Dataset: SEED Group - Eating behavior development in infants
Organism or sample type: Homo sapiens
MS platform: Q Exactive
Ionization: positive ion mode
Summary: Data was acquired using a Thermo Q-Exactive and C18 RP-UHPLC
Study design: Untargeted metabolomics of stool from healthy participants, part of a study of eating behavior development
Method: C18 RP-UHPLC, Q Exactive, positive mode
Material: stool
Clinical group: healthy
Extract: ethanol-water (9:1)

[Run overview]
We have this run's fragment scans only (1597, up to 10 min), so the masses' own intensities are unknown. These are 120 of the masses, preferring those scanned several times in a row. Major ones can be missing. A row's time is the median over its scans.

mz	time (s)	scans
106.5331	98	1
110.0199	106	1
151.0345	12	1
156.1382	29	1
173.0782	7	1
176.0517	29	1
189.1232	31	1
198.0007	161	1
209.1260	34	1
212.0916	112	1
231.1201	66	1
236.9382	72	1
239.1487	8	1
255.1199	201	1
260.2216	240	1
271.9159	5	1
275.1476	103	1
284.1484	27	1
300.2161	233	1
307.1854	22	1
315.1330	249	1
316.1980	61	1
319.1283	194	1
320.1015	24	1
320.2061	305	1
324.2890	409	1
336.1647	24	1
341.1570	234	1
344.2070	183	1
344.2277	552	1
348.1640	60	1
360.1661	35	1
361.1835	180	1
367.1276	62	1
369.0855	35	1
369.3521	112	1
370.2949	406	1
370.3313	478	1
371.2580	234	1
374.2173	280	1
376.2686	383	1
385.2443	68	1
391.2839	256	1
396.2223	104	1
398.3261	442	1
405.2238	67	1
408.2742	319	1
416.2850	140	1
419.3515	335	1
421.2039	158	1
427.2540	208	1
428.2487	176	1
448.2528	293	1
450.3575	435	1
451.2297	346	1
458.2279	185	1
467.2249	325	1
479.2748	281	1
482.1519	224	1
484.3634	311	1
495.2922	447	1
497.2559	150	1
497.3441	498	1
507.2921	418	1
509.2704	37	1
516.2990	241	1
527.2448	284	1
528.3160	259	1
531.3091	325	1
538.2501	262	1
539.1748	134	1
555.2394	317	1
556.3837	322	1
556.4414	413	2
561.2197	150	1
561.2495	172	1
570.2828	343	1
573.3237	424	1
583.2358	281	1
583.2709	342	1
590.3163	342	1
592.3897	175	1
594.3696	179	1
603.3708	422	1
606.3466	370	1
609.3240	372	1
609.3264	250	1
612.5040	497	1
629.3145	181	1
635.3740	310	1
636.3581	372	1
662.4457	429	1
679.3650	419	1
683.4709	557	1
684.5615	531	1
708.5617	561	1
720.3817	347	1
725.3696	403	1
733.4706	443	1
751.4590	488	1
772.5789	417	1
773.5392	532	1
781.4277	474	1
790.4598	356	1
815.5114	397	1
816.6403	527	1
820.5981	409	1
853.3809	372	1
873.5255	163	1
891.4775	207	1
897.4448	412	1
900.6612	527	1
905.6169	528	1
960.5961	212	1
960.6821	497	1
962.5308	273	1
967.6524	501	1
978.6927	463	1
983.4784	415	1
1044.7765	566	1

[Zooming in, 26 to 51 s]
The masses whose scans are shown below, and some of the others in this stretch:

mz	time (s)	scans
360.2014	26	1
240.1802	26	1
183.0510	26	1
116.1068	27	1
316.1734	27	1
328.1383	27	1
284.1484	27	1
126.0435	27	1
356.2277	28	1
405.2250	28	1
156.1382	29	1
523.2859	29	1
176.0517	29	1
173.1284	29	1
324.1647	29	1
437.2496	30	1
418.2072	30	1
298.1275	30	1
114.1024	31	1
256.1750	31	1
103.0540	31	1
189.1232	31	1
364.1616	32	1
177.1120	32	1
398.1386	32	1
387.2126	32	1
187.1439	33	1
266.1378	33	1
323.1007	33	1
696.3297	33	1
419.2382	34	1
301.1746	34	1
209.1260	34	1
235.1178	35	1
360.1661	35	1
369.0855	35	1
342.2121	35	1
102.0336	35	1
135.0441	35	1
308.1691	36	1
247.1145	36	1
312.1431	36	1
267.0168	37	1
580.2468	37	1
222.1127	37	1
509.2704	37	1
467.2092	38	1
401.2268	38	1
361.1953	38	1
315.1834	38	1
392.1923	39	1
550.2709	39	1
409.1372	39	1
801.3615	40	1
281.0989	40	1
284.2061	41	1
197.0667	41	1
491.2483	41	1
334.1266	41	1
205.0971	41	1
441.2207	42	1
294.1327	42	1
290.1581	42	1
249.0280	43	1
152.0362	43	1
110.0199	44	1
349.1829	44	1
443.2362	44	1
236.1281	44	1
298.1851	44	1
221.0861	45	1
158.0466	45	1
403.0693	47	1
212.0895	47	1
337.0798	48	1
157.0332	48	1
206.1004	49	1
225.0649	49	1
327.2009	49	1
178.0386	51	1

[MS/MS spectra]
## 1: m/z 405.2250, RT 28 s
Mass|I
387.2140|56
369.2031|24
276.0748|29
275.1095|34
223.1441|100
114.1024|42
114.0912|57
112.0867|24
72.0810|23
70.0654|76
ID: Neutral losses: H2O to 387.2140, 2 H2O to 369.2031. Small ions: 114.1024 C5H12N3+, 114.0912 C6H12NO+, 112.0867 C5H10N3+, 72.0810 C4H10N+, 70.0654 C4H8N+. Commonly read as 70.0654 (proline immonium), though other structures fit.

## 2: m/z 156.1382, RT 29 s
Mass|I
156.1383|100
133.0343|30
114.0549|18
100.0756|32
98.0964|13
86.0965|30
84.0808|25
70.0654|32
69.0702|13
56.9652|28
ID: Composition C9H18NO+; not identified further.
Peak assignments: 156.1383 = C9H18NO+ (precursor) | 100.0756 = C5H10NO+ loss of C4H8 | 98.0964 = C6H12N+ loss of C3H6O | 86.0965 = C5H12N+ loss of C4H6O | 84.0808 = C5H10N+ loss of C4H8O | 70.0654 = C4H8N+ loss of C5H10O | 69.0702 = C5H9+ loss of C4H9NO

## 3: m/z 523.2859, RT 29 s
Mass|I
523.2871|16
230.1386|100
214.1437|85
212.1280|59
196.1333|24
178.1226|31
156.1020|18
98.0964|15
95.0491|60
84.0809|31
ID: Formula candidates: C23H43N2O11+, score 0.87. If right, neutral C23H42N2O11, [M+H]+. Assuming C23H43N2O11+: fragment formulas: 230.1386 C11H20NO4+, 214.1437 C11H20NO3+, 212.1280 C11H18NO3+, 196.1333 C11H18NO2+, 178.1226 C11H16NO+, 156.1020 C8H14NO2+, 98.0964 C6H12N+, 95.0491 C6H7O+, 84.0809 C5H10N+.

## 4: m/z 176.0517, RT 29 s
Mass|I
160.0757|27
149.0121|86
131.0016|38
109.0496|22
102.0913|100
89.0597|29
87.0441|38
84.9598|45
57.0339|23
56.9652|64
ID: Small ions: 109.0496 C3H9O4+.

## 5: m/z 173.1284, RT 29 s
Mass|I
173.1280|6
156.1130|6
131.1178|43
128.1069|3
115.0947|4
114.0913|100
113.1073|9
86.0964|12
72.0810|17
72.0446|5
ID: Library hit: N-(4-acetamidobutyl)acetamide; C8H16N2O2; [M+H]+; CC(=O)NCCCCNC(C)=O. Belongs to Carboxylic acids and derivatives.
Peak assignments: 173.1280 = C8H17N2O2+ (precursor) | 131.1178 = C6H15N2O+ loss of C2H2O | 128.1069 = C7H14NO+ loss of CH3NO | 114.0913 = C6H12NO+ from *CCCCNC(C)=O | 113.1073 = C6H13N2+ loss of C2H4O2 | 86.0964 = C5H12N+ loss of C3H5NO2 | 72.0810 = C4H10N+ loss of C4H7NO2 | 72.0446 = C3H6NO+ loss of C5H11NO

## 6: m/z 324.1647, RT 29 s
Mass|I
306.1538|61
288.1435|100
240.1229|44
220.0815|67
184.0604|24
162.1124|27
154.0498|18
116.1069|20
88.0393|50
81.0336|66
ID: Likely formula C13H25NO8 ([M+H]+, ion C13H26NO8+).
Peak assignments: 306.1538 = C13H24NO7+ loss of H2O | 288.1435 = C13H22NO6+ loss of 2 H2O | 240.1229 = C12H18NO4+ | 220.0815 = C8H14NO6+ loss of C5H12O2 | 162.1124 = C7H16NO3+ loss of C6H10O5 | 154.0498 = C7H8NO3+ | 116.1069 = C6H14NO+ | 88.0393 = C3H6NO2+ | 81.0336 = C5H5O+

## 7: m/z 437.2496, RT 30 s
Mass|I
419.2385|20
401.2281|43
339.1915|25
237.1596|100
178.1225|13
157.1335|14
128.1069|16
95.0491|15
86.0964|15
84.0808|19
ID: Best ion formula, uncertain: C19H37N2O9+. Another ion of the same compound would help confirm this.
Peak assignments: 419.2385 = C19H35N2O8+ loss of H2O | 401.2281 = C19H33N2O7+ loss of 2 H2O | 339.1915 = C17H27N2O5+ | 237.1596 = C13H21N2O2+ | 178.1225 = C11H16NO+ | 157.1335 = C8H17N2O+ | 128.1069 = C7H14NO+ | 95.0491 = C6H7O+ | 86.0964 = C5H12N+ | 84.0808 = C5H10N+

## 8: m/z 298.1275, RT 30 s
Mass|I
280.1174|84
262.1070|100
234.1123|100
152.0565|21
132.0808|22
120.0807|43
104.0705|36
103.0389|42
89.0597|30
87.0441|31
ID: Likely formula C14H19NO6 ([M+H]+, ion C14H20NO6+).
Peak assignments: 280.1174 = C14H18NO5+ loss of H2O | 262.1070 = C14H16NO4+ loss of 2 H2O | 234.1123 = C13H16NO3+ loss of CH2O2 + H2O | 132.0808 = C9H10N+ loss of C5H10O6 | 120.0807 = C8H10N+ loss of C6H10O6 | 104.0705 = C4H10NO2+ loss of C10H10O4 | 103.0389 = C4H7O3+ loss of C10H13NO3 | 89.0597 = C4H9O2+ | 87.0441 = C4H7O2+
Chance of each structure for C14H19NO6 [M+H]+: O=C(O)C(Cc1ccccc1)NCC1(O)OCC(O)C1O: 0.24 | O=C(O)C(Cc1ccccc1)NCC(=O)C(O)C(O)CO: 0.19 | other: 0.57

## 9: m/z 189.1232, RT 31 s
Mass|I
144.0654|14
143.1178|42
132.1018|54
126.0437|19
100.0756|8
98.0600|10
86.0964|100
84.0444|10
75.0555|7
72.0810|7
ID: Composition C8H17N2O3+; not identified further. Class: Carboxylic acids and derivatives.
Peak assignments: 144.0654 = C6H10NO3+ loss of C2H7N | 143.1178 = C7H15N2O+ loss of CH2O2 | 132.1018 = C6H14NO2+ loss of C2H3NO | 100.0756 = C5H10NO+ loss of C3H7NO2 | 98.0600 = C5H8NO+ loss of C3H9NO2 | 86.0964 = C5H12N+ loss of C3H5NO3 | 84.0444 = C4H6NO+ loss of C4H11NO2 | 75.0555 = C2H7N2O+ loss of C6H10O2 | 72.0810 = C4H10N+ loss of C4H7NO3

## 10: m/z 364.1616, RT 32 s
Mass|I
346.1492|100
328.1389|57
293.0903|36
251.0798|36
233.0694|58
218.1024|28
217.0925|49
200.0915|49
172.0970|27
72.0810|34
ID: Small ions: 172.0970 C8H14NO3+, 72.0810 C4H10N+.

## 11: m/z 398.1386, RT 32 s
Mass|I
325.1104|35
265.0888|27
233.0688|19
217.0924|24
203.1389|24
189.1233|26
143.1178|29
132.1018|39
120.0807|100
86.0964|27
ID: Formula candidates: C17H24N3O6S+, score 0.12. Small ions: 143.1178 C7H15N2O+, 132.1018 C6H14NO2+, 120.0807 C8H10N+, 86.0964 C5H12N+. Commonly read as 120.0807 (phenylalanine immonium), 86.0964 (leucine or isoleucine immonium), though other structures fit.

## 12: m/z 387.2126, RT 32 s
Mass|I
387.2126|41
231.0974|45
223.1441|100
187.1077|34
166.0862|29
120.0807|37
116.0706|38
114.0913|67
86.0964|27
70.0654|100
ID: Level 4: C18H30N2O7 | [M+H]+.
Peak assignments: 387.2126 = C18H31N2O7+ (precursor) | 231.0974 = C9H15N2O5+ loss of C9H16O2 | 223.1441 = C12H19N2O2+ loss of C6H12O5 | 187.1077 = C8H15N2O3+ | 166.0862 = C9H12NO2+ | 120.0807 = C8H10N+ | 116.0706 = C5H10NO2+ | 114.0913 = C6H12NO+ | 86.0964 = C5H12N+ | 70.0654 = C4H8N+

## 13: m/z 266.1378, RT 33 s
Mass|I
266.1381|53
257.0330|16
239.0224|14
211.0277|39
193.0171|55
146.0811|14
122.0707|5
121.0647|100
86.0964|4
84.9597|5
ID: Best ion formula, uncertain: C14H20NO4+.

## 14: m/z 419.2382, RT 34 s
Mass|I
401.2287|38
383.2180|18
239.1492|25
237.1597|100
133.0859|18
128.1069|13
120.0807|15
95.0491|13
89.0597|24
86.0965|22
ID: Best ion formula, uncertain: C19H35N2O8+.
Peak assignments: 401.2287 = C19H33N2O7+ loss of H2O | 383.2180 = C19H31N2O6+ loss of 2 H2O | 239.1492 = C10H23O6+ loss of C9H12N2O2 | 237.1597 = C13H21N2O2+ loss of C6H14O6 | 128.1069 = C7H14NO+ | 120.0807 = C8H10N+ | 95.0491 = C6H7O+ | 89.0597 = C4H9O2+ | 86.0965 = C5H12N+

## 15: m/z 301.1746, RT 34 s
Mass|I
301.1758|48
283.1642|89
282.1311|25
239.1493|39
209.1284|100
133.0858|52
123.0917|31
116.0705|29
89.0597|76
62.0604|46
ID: Best ion formula, uncertain: C14H25N2O5+. A better scan would help confirm this.
Peak assignments: 301.1758 = C14H25N2O5+ (precursor) | 283.1642 = C14H23N2O4+ loss of H2O | 209.1284 = C11H17N2O2+ loss of C3H8O3 | 123.0917 = C7H11N2+ loss of C7H14O5 | 116.0705 = C5H10NO2+ loss of C9H15NO3 | 89.0597 = C4H9O2+ | 62.0604 = C2H8NO+

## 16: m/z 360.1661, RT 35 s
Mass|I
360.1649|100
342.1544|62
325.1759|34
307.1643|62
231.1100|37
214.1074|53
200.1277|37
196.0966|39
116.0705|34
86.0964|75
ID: Composition C16H26NO8+; not identified further.
Peak assignments: 360.1649 = C16H26NO8+ (precursor) | 342.1544 = C16H24NO7+ loss of H2O | 214.1074 = C10H16NO4+ loss of C6H10O4 | 200.1277 = C10H18NO3+ loss of C6H8O5 | 196.0966 = C10H14NO3+ loss of C6H12O5 | 116.0705 = C5H10NO2+ | 86.0964 = C5H12N+

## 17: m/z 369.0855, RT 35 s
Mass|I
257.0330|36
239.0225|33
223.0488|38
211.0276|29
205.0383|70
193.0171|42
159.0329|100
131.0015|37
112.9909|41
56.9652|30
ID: Formula candidates: C14H17N4O6S+, score 0.50.

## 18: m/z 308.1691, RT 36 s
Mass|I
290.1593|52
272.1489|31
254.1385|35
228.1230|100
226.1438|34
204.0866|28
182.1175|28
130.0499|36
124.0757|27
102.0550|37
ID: Best ion formula, uncertain: C13H26NO7+. A better scan would help confirm this.
Peak assignments: 290.1593 = C13H24NO6+ loss of H2O | 272.1489 = C13H22NO5+ loss of 2 H2O | 254.1385 = C13H20NO4+ loss of 3 H2O | 228.1230 = C11H18NO4+ | 226.1438 = C12H20NO3+ | 204.0866 = C8H14NO5+ loss of C5H12O2 | 182.1175 = C10H16NO2+ | 130.0499 = C5H8NO3+ loss of C8H18O4 | 124.0757 = C7H10NO+ | 102.0550 = C4H8NO2+

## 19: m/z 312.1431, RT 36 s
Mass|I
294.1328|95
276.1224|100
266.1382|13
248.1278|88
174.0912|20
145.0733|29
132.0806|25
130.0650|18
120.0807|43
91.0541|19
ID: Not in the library, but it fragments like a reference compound (O=CC(NC(Cc1ccccc1)C(=O)O)C(O)C(O)C(O)CO) offset by -15.9949 = -O. 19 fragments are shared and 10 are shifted. That gives C15H21NO6 ([M+H]+). The scaffold is a hypothesis.
Peak assignments: 294.1328 = C15H20NO5+ loss of H2O | 276.1224 = C15H18NO4+ loss of 2 H2O | 266.1382 = C14H20NO4+ loss of CH2O2 | 248.1278 = C14H18NO3+ loss of CH2O2 + H2O | 174.0912 = C11H12NO+ loss of C4H10O5 | 132.0806 = C9H10N+ loss of C6H12O6 | 130.0650 = C9H8N+ loss of C6H14O6 | 120.0807 = C8H10N+ loss of C7H12O6 | 91.0541 = C7H7+

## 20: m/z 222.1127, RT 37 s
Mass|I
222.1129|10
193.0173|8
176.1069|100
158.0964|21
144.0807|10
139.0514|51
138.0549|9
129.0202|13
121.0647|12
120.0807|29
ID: Likely formula C12H15NO3 ([M+H]+, ion C12H16NO3+).
Peak assignments: 222.1129 = C12H16NO3+ (precursor) | 176.1069 = C11H14NO+ loss of CH2O2 | 158.0964 = C11H12N+ loss of CH2O2 + H2O | 144.0807 = C10H10N+ loss of C2H6O3 | 138.0549 = C7H8NO2+ loss of C5H8O | 121.0647 = C8H9O+ loss of C4H7NO2 | 120.0807 = C8H10N+ loss of C4H6O3

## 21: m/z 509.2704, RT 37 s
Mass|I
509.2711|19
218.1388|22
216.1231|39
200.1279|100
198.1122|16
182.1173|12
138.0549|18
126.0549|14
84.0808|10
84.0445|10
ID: Formula candidates: C22H41N2O11+, score 0.75; C23H45N2O6S2+, score 0.08. Assuming C22H41N2O11+: fragment formulas: 218.1388 C10H20NO4+, 216.1231 C10H18NO4+, 200.1279 C10H18NO3+, 198.1122 C10H16NO3+, 182.1173 C10H16NO2+, 138.0549 C7H8NO2+, 126.0549 C6H8NO2+, 84.0808 C5H10N+, 84.0445 C4H6NO+.

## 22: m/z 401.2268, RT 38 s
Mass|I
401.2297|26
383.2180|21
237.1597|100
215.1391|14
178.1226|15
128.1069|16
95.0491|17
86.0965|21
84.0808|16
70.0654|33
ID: Best ion formula, uncertain: C19H33N2O7+. Another ion of the same compound would help confirm this.
Peak assignments: 401.2297 = C19H33N2O7+ (precursor) | 383.2180 = C19H31N2O6+ loss of H2O | 237.1597 = C13H21N2O2+ loss of C6H12O5 | 215.1391 = C10H19N2O3+ loss of C9H14O4 | 178.1226 = C11H16NO+ | 128.1069 = C7H14NO+ | 95.0491 = C6H7O+ | 86.0965 = C5H12N+ | 84.0808 = C5H10N+ | 70.0654 = C4H8N+

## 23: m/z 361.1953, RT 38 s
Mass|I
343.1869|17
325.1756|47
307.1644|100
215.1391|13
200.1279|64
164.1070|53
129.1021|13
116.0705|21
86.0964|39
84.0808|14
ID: Best ion formula, uncertain: C16H29N2O7+.
Peak assignments: 343.1869 = C16H27N2O6+ loss of H2O | 325.1756 = C16H25N2O5+ loss of 2 H2O | 307.1644 = C16H23N2O4+ loss of 3 H2O | 215.1391 = C10H19N2O3+ loss of C6H10O4 | 200.1279 = C10H18NO3+ loss of C6H11NO4 | 164.1070 = C10H14NO+ loss of C6H15NO6 | 129.1021 = C6H13N2O+ | 116.0705 = C5H10NO2+ | 86.0964 = C5H12N+ | 84.0808 = C5H10N+

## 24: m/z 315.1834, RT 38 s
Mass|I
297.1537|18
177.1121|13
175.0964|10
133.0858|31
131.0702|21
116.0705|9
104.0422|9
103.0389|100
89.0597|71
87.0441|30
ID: Small ions: 116.0705 C5H10NO2+, 103.0389 C4H7O3+, 89.0597 C4H9O2+, 87.0441 C4H7O2+. Commonly read as 89.0597 (polyethylene glycol unit), though other structures fit.

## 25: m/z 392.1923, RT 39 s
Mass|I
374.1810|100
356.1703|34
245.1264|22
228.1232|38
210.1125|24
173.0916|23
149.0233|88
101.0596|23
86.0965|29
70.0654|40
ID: Formula candidates: C18H26N5O5+, score 0.32. Neutral losses: H2O to 374.1810, 2 H2O to 356.1703. Small ions: 173.0916 C7H13N2O3+, 101.0596 C5H9O2+, 86.0965 C5H12N+, 70.0654 C4H8N+. Commonly read as 86.0965 (leucine or isoleucine immonium), 70.0654 (proline immonium), though other structures fit.

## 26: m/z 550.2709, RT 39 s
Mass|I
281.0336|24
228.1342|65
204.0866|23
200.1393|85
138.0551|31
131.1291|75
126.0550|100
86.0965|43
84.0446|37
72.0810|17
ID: Likely formula C22H39N5O11 ([M+H]+, ion C22H40N5O11+).
Peak assignments: 228.1342 = C10H18N3O3+ | 204.0866 = C8H14NO5+ | 200.1393 = C9H18N3O2+ | 138.0551 = C7H8NO2+ | 131.1291 = C5H15N4+ | 126.0550 = C6H8NO2+ | 86.0965 = C5H12N+ | 84.0446 = C4H6NO+ | 72.0810 = C4H10N+
Chance of each structure for C22H39N5O11 [M+H]+: CCC(C)C(NC(=O)C(N)CC(=O)NC1OC(CO)C(O)C(O)C1NC(C)=O)C(=O)NC(C(=O)O)C(C)O (in silico): 0.08 | CCC(C)C(NC(=O)C(N)CC(N)=O)C(=O)NC(C(=O)O)C(C)OC1OC(CO)C(O)C(O)C1NC(C)=O (in silico): 0.03 | other: 0.89

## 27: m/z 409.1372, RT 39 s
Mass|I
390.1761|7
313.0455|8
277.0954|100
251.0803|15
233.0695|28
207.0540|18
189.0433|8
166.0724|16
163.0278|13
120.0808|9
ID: Best ion formula, uncertain: C20H22N2NaO6+.
Peak assignments: 277.0954 = C15H14N2NaO2+ loss of C5H8O4 | 120.0808 = C8H10N+

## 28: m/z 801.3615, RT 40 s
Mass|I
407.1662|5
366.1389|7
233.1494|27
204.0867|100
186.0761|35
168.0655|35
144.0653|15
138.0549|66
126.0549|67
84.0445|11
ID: Composition C32H57N4O19+; not identified further. Class: Organooxygen compounds.
Peak assignments: 407.1662 = C16H27N2O10+ | 366.1389 = C14H24NO10+ | 233.1494 = C10H21N2O4+ | 204.0867 = C8H14NO5+ | 186.0761 = C8H12NO4+ | 168.0655 = C8H10NO3+ | 144.0653 = C6H10NO3+ | 138.0549 = C7H8NO2+ | 126.0549 = C6H8NO2+ | 84.0445 = C4H6NO+

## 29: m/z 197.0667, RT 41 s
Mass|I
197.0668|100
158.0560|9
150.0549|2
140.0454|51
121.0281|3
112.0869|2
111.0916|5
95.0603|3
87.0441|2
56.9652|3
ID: Tentatively 1,7-dimethyluric acid, Cn1c(=O)[nH]c2[nH]c(=O)n(C)c2c1=O (C7H8N4O3, [M+H]+). Class: Imidazopyrimidines.
Peak assignments: 197.0668 = C7H9N4O3+ (precursor) | 158.0560 = C5H8N3O3+ loss of C2HN | 140.0454 = C5H6N3O2+ loss of C2H3NO | 95.0603 = C5H7N2+ loss of C2H2N2O3
Chance of each structure for C7H8N4O3 [M+H]+: 1,7-dimethyluric acid, Cn1c(=O)[nH]c2[nH]c(=O)n(C)c2c1=O: 0.54 | 6,8-dihydroxy-3,7-dimethylpurin-2-one, Cn1c(=O)[nH]c(=O)c2c1[nH]c(=O)n2C: 0.03 | other: 0.43

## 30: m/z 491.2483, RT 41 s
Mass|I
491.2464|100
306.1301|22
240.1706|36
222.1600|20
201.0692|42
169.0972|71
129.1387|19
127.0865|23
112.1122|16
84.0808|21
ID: Small ions: 169.0972 C8H13N2O2+, 129.1387 C7H17N2+, 127.0865 C6H11N2O+, 112.1122 C7H14N+, 84.0808 C5H10N+. Commonly read as 84.0808 (lysine or pipecolate immonium), though other structures fit.

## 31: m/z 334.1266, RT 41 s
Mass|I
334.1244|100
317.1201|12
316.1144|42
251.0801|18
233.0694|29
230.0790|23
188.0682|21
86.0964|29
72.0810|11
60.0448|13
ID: Likely formula C15H21NO6 ([M+Na]+, ion C15H21NNaO6+). A better scan would help confirm this.
Peak assignments: 334.1244 = C15H21NNaO6+ (precursor) | 316.1144 = C15H19NNaO5+ loss of H2O | 230.0790 = C11H13NNaO3+ loss of C4H8O3 | 188.0682 = C9H11NNaO2+ loss of C6H10O4 | 86.0964 = C5H12N+ | 72.0810 = C4H10N+ | 60.0448 = C2H6NO+

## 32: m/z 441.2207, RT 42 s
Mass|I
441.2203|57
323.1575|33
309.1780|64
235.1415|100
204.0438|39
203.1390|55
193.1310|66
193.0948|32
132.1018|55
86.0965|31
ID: Neutral losses: C5H8O4 to 309.1780. Small ions: 132.1018 C6H14NO2+, 86.0965 C5H12N+. Commonly read as 86.0965 (leucine or isoleucine immonium), though other structures fit.

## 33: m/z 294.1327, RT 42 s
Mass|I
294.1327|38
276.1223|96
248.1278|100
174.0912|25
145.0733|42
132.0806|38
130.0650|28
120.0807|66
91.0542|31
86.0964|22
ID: Composition C15H20NO5+; not identified further.
Peak assignments: 294.1327 = C15H20NO5+ (precursor) | 276.1223 = C15H18NO4+ loss of H2O | 248.1278 = C14H18NO3+ loss of CH2O2 | 174.0912 = C11H12NO+ loss of C4H8O4 | 132.0806 = C9H10N+ loss of C6H10O5 | 130.0650 = C9H8N+ loss of C6H12O5 | 120.0807 = C8H10N+ loss of C7H10O5 | 91.0542 = C7H7+ | 86.0964 = C5H12N+

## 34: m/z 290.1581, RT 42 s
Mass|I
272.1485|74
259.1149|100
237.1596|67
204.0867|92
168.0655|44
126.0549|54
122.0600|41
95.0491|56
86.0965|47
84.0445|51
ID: Neutral losses: H2O to 272.1485, CH5N to 259.1149. Small ions: 126.0549 C6H8NO2+, 122.0600 C7H8NO+, 95.0491 C6H7O+, 86.0965 C5H12N+, 84.0445 C4H6NO+. Commonly read as 86.0965 (leucine or isoleucine immonium), 84.0445 (glutamate or glutamine fragment), though other structures fit.

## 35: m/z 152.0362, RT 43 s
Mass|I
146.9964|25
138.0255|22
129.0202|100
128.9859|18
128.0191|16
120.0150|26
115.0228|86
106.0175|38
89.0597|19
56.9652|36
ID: Small ions: 89.0597 C4H9O2+. Commonly read as 89.0597 (polyethylene glycol unit), though other structures fit.

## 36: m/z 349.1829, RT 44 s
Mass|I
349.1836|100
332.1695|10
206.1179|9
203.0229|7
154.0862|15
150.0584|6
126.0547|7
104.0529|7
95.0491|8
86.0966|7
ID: Small ions: 154.0862 C8H12NO2+, 126.0547 C6H8NO2+, 95.0491 C6H7O+, 86.0966 C5H12N+. Commonly read as 86.0966 (leucine or isoleucine immonium), though other structures fit.

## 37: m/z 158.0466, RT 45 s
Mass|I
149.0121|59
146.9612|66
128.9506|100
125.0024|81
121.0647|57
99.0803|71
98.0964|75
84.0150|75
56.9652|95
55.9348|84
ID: No annotation.

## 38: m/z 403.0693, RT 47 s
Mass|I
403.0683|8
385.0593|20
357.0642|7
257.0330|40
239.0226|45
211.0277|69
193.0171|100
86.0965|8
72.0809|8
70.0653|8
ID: Neutral losses: H2O to 385.0593. Small ions: 86.0965 C5H12N+, 72.0809 C4H10N+, 70.0653 C4H8N+.

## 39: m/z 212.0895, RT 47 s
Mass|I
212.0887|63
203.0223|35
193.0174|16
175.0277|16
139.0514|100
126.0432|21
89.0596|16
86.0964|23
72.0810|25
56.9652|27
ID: Small ions: 89.0596 C4H9O2+, 86.0964 C5H12N+, 72.0810 C4H10N+. Commonly read as 89.0596 (polyethylene glycol unit), 86.0964 (leucine or isoleucine immonium), though other structures fit.

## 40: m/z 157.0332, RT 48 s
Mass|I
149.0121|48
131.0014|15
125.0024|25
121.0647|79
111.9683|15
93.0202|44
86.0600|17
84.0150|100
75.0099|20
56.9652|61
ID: Small ions: 86.0600 C4H8NO+.

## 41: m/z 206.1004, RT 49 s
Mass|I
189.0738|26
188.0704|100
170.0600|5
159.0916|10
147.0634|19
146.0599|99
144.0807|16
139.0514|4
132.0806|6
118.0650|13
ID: Likely Tryptophan, NC(Cc1c[nH]c2ccccc12)C(=O)O (C11H12N2O2, [M+H]+). Class: Indoles and derivatives. What was isolated is the M+1 isotope of that ion.

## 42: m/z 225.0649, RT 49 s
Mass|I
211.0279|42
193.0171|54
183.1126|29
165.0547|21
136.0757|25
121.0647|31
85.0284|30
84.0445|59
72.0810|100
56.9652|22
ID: Small ions: 121.0647 C8H9O+, 85.0284 C4H5O2+, 84.0445 C4H6NO+, 72.0810 C4H10N+. Commonly read as 84.0445 (glutamate or glutamine fragment), though other structures fit.

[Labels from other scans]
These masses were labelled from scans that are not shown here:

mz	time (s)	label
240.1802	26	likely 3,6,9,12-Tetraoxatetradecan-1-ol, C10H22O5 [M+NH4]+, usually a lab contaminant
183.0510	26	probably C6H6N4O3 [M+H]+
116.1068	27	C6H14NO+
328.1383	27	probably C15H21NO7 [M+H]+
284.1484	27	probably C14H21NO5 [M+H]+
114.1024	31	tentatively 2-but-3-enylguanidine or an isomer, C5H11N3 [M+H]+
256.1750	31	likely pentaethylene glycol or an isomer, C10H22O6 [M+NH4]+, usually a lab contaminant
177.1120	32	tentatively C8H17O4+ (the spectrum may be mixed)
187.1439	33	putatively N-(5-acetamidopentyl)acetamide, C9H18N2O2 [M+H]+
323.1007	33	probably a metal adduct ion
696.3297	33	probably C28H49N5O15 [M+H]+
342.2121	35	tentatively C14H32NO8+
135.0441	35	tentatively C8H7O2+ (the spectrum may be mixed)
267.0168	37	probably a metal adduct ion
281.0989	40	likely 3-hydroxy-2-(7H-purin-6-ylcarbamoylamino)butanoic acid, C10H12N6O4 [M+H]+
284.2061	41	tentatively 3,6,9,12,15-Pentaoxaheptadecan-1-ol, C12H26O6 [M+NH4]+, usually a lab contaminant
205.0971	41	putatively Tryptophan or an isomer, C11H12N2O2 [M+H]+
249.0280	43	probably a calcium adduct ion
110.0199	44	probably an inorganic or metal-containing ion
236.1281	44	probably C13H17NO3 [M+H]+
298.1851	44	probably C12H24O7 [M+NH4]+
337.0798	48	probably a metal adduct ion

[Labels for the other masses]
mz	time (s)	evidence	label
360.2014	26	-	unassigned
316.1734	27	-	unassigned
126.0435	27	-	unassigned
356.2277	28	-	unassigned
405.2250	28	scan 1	unassigned
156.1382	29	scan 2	C9H18NO+
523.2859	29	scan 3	unassigned
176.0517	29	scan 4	unassigned
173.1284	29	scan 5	putatively N-(4-acetamidobutyl)acetamide, C8H16N2O2 [M+H]+
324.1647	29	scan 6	probably C13H25NO8 [M+H]+
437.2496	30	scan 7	tentatively C19H37N2O9+
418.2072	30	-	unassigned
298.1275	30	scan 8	probably C14H19NO6 [M+H]+
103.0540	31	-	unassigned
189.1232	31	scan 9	C8H17N2O3+
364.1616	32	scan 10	unassigned
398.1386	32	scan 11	unassigned
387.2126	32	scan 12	probably C18H30N2O7 [M+H]+
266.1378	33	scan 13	tentatively C14H20NO4+
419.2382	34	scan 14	tentatively C19H35N2O8+
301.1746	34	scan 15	tentatively C14H25N2O5+
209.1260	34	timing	probably [M+Na]+ of the molecule that gives 187.1439 (putatively N-(5-acetamidopentyl)acetamide)
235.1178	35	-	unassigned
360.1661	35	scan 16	C16H26NO8+
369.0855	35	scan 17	unassigned
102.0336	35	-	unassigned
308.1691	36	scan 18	tentatively C13H26NO7+
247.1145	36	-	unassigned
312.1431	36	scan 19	probably C15H21NO6 [M+H]+
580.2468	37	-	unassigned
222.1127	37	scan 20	probably C12H15NO3 [M+H]+
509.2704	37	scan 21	unassigned
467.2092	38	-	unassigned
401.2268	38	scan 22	tentatively C19H33N2O7+
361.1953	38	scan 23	tentatively C16H29N2O7+
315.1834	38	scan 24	unassigned
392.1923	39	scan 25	unassigned
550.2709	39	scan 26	probably C22H39N5O11 [M+H]+
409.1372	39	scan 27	tentatively C20H22N2NaO6+
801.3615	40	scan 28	C32H57N4O19+
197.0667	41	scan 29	tentatively 1,7-dimethyluric acid, C7H8N4O3 [M+H]+
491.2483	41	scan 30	unassigned
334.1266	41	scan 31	probably C15H21NO6 [M+Na]+
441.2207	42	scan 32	unassigned
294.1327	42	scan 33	C15H20NO5+
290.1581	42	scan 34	unassigned
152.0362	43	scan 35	unassigned
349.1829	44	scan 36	unassigned
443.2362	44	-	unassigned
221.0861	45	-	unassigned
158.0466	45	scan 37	unassigned
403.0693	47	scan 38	unassigned
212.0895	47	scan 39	unassigned
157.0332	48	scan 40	unassigned
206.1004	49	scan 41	perhaps an isotope peak of C11H13N2O2+
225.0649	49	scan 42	unassigned
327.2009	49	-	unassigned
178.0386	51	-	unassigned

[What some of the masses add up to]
- At 33 s, 2 masses probably come from one molecule, putatively N-(5-acetamidopentyl)acetamide (C9H18N2O2): 187.1439 [M+H]+ and 209.1260 [M+Na]+.